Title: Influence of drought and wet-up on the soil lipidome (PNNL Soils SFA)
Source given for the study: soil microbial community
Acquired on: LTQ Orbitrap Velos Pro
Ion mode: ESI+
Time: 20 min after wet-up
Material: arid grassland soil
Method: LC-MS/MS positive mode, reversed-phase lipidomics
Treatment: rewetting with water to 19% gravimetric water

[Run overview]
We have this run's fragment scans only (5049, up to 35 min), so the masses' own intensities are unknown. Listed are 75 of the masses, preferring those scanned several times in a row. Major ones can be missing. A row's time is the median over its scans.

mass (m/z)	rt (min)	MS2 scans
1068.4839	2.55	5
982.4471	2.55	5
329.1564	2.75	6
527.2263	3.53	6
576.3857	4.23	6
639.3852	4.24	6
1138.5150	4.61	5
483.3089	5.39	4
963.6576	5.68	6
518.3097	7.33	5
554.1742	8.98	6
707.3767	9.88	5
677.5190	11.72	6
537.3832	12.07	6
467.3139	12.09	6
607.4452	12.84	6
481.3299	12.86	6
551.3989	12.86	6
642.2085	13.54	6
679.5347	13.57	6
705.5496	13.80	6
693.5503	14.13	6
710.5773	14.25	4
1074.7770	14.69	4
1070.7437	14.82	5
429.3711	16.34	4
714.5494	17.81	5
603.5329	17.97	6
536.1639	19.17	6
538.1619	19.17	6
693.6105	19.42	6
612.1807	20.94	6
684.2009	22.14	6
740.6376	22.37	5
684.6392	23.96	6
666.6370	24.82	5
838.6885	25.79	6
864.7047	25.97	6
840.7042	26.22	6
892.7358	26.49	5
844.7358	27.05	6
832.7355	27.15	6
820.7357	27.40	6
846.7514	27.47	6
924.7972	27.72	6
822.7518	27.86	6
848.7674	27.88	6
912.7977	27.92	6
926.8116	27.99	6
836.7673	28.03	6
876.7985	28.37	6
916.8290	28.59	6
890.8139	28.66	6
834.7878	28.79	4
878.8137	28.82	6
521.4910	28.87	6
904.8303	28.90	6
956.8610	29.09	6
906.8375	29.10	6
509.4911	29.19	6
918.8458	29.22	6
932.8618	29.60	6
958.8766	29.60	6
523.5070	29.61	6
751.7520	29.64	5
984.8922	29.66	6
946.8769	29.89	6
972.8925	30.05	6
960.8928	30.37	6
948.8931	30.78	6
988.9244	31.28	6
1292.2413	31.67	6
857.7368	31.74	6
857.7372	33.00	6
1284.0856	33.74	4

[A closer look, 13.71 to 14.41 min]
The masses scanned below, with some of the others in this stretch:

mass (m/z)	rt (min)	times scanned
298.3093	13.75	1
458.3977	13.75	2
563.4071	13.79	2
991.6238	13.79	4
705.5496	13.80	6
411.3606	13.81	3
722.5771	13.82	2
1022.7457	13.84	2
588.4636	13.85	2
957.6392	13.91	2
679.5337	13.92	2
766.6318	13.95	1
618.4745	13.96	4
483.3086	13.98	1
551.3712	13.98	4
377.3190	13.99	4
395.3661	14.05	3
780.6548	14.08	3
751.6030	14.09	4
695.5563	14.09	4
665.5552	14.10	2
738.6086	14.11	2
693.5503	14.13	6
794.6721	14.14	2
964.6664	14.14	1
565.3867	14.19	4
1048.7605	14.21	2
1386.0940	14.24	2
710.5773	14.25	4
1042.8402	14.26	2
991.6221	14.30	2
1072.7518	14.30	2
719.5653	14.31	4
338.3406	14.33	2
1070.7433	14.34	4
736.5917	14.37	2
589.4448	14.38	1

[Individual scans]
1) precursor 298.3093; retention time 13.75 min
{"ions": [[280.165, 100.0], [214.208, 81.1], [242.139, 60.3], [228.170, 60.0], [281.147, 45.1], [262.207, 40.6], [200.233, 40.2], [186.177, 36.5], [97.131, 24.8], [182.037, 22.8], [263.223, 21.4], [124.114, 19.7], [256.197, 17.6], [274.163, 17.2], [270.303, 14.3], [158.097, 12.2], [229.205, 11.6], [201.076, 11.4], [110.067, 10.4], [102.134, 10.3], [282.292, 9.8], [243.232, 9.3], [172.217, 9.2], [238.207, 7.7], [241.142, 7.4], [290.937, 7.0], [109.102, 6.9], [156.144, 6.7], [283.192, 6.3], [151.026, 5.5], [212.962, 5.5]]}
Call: Best ion formula, uncertain: C19H40NO+.

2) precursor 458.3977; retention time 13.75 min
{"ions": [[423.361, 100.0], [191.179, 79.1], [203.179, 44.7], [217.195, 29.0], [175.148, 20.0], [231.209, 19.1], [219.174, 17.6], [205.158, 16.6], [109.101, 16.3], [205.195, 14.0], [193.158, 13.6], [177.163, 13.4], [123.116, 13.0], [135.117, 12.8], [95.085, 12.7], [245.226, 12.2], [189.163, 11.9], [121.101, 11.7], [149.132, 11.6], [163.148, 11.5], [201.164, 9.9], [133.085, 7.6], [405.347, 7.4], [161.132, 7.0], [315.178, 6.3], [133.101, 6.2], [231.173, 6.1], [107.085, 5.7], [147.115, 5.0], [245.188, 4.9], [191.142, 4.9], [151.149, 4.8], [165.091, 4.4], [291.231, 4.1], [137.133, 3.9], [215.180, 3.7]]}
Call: Ion C30H52NO2+, likely [M+NH4]+ of C30H48O2; structure open. Likely class: Prenol lipids.
Peaks:
- 95.085 C7H11+
- 107.085 C8H11+
- 109.101 C8H13+
- 121.101 C9H13+
- 123.116 C9H15+
- 133.101 C10H13+
- 135.117 C10H15+
- 149.132 C11H17+
- 161.132 C12H17+
- 163.148 C12H19+
- 165.091 C10H13O2+
- 175.148 C13H19+
- 177.163 C13H21+
- 189.163 C14H21+
- 191.142 C13H19O+
- 191.179 C14H23+
- 193.158 C13H21O+
- 201.164 C15H21+
- 203.179 C15H23+
- 205.158 C14H21O+
- 205.195 C15H25+
- 217.195 C16H25+
- 219.174 C15H23O+
- 231.173 C16H23O+
- 231.209 C17H27+
- 245.188 C17H25O+
- 245.226 C18H29+
- 291.231 C19H31O2+
- 423.361 C30H47O+ (H2O + NH3 lost)

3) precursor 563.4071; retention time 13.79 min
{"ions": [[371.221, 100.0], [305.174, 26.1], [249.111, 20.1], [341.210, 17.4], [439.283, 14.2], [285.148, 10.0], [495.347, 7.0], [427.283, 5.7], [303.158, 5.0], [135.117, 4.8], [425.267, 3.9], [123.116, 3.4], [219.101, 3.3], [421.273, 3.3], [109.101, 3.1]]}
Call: Formula candidates: C37H55O4+, score 0.82. Under C37H55O4+: fragment formulas: 495.347 C32H47O4+, 439.283 C28H39O4+, 427.283 C27H39O4+, 371.221 C23H31O4+, 341.210 C22H29O3+, 305.174 C18H25O4+, 303.158 C18H23O4+, 285.148 C18H21O3+, 249.111 C14H17O4+, 135.117 C10H15+.

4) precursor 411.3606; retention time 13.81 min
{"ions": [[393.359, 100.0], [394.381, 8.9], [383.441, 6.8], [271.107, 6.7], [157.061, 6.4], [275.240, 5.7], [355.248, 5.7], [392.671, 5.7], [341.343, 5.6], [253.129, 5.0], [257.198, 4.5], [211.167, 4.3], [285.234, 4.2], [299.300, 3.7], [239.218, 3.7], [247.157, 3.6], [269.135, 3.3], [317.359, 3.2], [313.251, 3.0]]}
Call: Best ion formula, uncertain: C29H47O+. A better scan would help confirm this. Much of the strong signal is not assigned to this ion.

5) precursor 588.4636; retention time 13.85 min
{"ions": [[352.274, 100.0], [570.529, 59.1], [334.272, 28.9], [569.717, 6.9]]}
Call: Ion formula C33H66NO5S+; adduct and structure open. A better scan would help confirm this. Much of the strong signal is not assigned to this ion.

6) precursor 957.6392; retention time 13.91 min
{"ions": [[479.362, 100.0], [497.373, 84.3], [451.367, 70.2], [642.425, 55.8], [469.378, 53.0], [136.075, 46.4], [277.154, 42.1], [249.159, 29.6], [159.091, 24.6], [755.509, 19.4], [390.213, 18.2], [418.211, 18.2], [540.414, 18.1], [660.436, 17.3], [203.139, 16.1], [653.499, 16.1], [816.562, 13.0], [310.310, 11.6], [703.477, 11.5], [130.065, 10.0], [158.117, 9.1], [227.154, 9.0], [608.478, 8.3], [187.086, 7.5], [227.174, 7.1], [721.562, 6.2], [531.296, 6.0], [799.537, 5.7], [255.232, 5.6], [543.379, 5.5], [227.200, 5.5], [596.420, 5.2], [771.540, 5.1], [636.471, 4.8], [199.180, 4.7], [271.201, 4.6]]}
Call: Small ions: 159.091 C10H11N2+, 158.117 C8H16NO2+, 136.075 C8H10NO+, 130.065 C9H8N+. Commonly read as 159.091 (tryptophan immonium), 136.075 (tyrosine immonium), though other structures fit.

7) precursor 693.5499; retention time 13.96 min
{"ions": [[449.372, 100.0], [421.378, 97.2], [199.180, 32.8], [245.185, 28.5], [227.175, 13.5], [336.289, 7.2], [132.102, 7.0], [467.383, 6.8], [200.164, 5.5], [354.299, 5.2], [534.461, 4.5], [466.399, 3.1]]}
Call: Small ions: 132.102 C6H14NO2+. Formula candidates: C37H78N2O7P+, score 0.09.

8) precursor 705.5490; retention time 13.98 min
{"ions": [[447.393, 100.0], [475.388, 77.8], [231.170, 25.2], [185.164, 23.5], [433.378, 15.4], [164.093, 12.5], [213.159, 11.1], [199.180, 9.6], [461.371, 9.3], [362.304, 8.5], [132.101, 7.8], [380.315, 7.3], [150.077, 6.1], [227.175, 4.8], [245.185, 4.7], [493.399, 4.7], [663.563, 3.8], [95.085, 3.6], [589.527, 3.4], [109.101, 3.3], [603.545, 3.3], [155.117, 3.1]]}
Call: Small ions: 164.093 C7H10N5+, 150.077 C6H8N5+, 132.101 C6H14NO2+.

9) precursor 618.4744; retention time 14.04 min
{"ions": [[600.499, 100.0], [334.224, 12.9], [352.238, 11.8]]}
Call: Ion formula C34H68NO6S+; adduct and structure open. A better scan would help confirm this. Much of the strong signal is not assigned to this ion.

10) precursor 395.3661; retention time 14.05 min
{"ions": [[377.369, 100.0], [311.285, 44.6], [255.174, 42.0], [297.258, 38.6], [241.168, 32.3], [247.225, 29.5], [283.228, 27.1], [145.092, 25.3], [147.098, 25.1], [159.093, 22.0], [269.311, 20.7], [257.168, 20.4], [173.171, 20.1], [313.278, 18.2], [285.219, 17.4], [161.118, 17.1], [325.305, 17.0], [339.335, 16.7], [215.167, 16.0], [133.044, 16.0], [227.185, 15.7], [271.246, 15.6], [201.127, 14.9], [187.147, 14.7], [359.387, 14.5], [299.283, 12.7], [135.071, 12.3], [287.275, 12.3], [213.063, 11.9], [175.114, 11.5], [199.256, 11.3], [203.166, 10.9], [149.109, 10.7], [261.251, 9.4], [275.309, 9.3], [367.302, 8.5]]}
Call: Best ion formula, uncertain: C29H47+. A better scan would help confirm this. Much of the strong signal is not assigned to this ion.

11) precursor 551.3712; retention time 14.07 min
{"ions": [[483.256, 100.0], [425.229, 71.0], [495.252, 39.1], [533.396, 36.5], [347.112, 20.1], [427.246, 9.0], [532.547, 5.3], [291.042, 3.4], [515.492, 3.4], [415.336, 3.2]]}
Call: Best ion formula, uncertain: C35H51O5+. A better scan would help confirm this. Much of the strong signal is not assigned to this ion.

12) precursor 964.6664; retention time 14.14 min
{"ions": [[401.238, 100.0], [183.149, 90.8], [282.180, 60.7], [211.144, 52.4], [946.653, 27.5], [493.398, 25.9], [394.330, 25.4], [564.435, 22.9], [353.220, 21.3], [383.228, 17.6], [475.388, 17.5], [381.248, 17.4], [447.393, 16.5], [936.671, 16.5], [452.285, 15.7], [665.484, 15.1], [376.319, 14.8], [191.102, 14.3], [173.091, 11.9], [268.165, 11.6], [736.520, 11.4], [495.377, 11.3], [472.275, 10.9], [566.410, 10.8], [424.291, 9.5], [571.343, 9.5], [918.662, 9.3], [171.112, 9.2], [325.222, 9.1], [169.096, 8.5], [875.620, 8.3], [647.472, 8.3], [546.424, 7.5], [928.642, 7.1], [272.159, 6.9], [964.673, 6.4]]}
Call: [M+H]+ of C50H89N7O11; probably Peptidolipin NA, CCCCCCCCCCCCCCCCCC1CC(=O)NC(C(C)O)C(=O)NC(C(C)C)C(=O)NC(C)C(=O)N2CCCC2C(=O)NC(C(C)CC)C(=O)NC(C)C(=O)NC(C(C)O)C(=O)O1 or a near isomer.
Peaks:
- 169.096 C8H13N2O2+
- 171.112 C8H15N2O2+
- 173.091 C7H13N2O3+
- 183.149 C10H19N2O+
- 191.102 C7H15N2O4+
- 211.144 C11H19N2O2+
- 268.165 C13H22N3O3+
- 272.159 C12H22N3O4+
- 282.180 C14H24N3O3+
- 353.220 C22H29N2O2+
- 376.319 C24H42NO2+
- 394.330 C24H44NO3+
- 447.393 C28H51N2O2+
- 475.388 C29H51N2O3+
- 546.424 C32H56N3O4+
- 566.410 C26H56N5O8+
- 736.520 C39H70N5O8+
- 875.620 C47H83N6O9+ (C3H7NO2 lost)
- 918.662 C49H88N7O9+ (CH2O2 lost)
- 928.642 C50H86N7O9+ (2 H2O lost)
- 936.671 C49H90N7O10+ (CO lost)
- 946.653 C50H88N7O10+ (H2O lost)
- 964.673 C50H90N7O11+ precursor

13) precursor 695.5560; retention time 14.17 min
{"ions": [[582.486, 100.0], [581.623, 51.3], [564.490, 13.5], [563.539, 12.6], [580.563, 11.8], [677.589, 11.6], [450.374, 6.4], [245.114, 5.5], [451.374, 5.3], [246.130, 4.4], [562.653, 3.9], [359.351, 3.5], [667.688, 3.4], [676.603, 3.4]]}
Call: Reads as inorganic or metal-containing ion. A better scan would help confirm this.

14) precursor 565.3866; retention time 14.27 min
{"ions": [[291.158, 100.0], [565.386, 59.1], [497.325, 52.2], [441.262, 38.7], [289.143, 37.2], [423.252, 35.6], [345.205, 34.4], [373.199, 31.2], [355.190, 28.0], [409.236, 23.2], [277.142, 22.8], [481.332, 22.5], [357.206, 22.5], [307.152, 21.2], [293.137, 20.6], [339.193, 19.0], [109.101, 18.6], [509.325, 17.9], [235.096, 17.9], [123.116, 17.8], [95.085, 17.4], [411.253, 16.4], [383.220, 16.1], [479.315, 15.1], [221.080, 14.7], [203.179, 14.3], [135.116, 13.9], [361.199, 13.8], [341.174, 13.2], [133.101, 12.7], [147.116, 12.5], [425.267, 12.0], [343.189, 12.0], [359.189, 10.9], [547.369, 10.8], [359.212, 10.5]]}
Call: Ion C36H53O5+, likely [M+H]+ of C36H52O5; structure open. Likely class: Prenol lipids.
Peaks:
- 95.085 C7H11+
- 109.101 C8H13+
- 123.116 C9H15+
- 133.101 C10H13+
- 135.116 C10H15+
- 147.116 C11H15+
- 203.179 C15H23+
- 221.080 C12H13O4+
- 235.096 C13H15O4+
- 277.142 C16H21O4+
- 289.143 C17H21O4+
- 291.158 C17H23O4+
- 293.137 C16H21O5+
- 307.152 C17H23O5+
- 339.193 C22H27O3+
- 341.174 C21H25O4+
- 343.189 C21H27O4+
- 345.205 C21H29O4+
- 355.190 C22H27O4+
- 357.206 C22H29O4+
- 361.199 C21H29O5+
- 373.199 C22H29O5+
- 383.220 C24H31O4+
- 409.236 C26H33O4+
- 411.253 C26H35O4+
- 423.252 C27H35O4+
- 425.267 C27H37O4+
- 441.262 C27H37O5+
- 479.315 C31H43O4+ (C5H10O lost)
- 481.332 C31H45O4+ (C5H8O lost)
- 497.325 C31H45O5+ (C5H8 lost)
- 509.325 C32H45O5+ (C4H8 lost)
- 565.386 C36H53O5+ precursor

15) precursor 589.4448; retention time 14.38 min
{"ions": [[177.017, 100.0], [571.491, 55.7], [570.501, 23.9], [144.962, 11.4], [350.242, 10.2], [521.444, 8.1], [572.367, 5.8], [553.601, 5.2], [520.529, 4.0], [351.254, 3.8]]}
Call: Best ion formula, uncertain: C36H61O6+.
Peaks:
- 177.017 C9H5O4+
- 350.242 C21H34O4+•

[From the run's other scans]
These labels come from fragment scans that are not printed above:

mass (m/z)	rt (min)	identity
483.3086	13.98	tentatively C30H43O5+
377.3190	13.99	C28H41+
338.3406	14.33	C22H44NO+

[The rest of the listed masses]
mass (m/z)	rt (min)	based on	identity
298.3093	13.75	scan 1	tentatively C19H40NO+
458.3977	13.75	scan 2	probably C30H48O2 [M+NH4]+
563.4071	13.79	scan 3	unknown
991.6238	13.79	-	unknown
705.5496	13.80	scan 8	unknown
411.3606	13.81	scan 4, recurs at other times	tentatively C29H47O+ (the spectrum may be mixed) (perhaps background, or a peak's tail)
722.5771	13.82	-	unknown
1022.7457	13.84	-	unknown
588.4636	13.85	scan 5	probably C33H66NO5S+ (the spectrum may be mixed)
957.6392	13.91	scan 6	unknown
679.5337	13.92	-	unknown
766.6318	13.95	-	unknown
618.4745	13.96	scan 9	probably C34H68NO6S+ (the spectrum may be mixed)
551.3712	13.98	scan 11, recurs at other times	tentatively C35H51O5+ (the spectrum may be mixed) (perhaps background, or a peak's tail)
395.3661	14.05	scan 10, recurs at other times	tentatively C29H47+ (the spectrum may be mixed) (perhaps background, or a peak's tail)
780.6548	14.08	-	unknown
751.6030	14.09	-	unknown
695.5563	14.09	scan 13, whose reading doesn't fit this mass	unknown
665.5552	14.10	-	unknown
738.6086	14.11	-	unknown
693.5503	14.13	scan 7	unknown
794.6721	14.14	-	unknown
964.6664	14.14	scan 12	likely Peptidolipin NA or an isomer, C50H89N7O11 [M+H]+
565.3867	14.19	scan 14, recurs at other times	probably C36H52O5 [M+H]+ (perhaps background, or a peak's tail)
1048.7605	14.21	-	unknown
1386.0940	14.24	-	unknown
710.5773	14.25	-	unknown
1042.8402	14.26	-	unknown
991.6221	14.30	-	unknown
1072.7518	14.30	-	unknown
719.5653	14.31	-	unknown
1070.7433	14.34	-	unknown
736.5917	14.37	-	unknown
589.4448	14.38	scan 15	tentatively C36H61O6+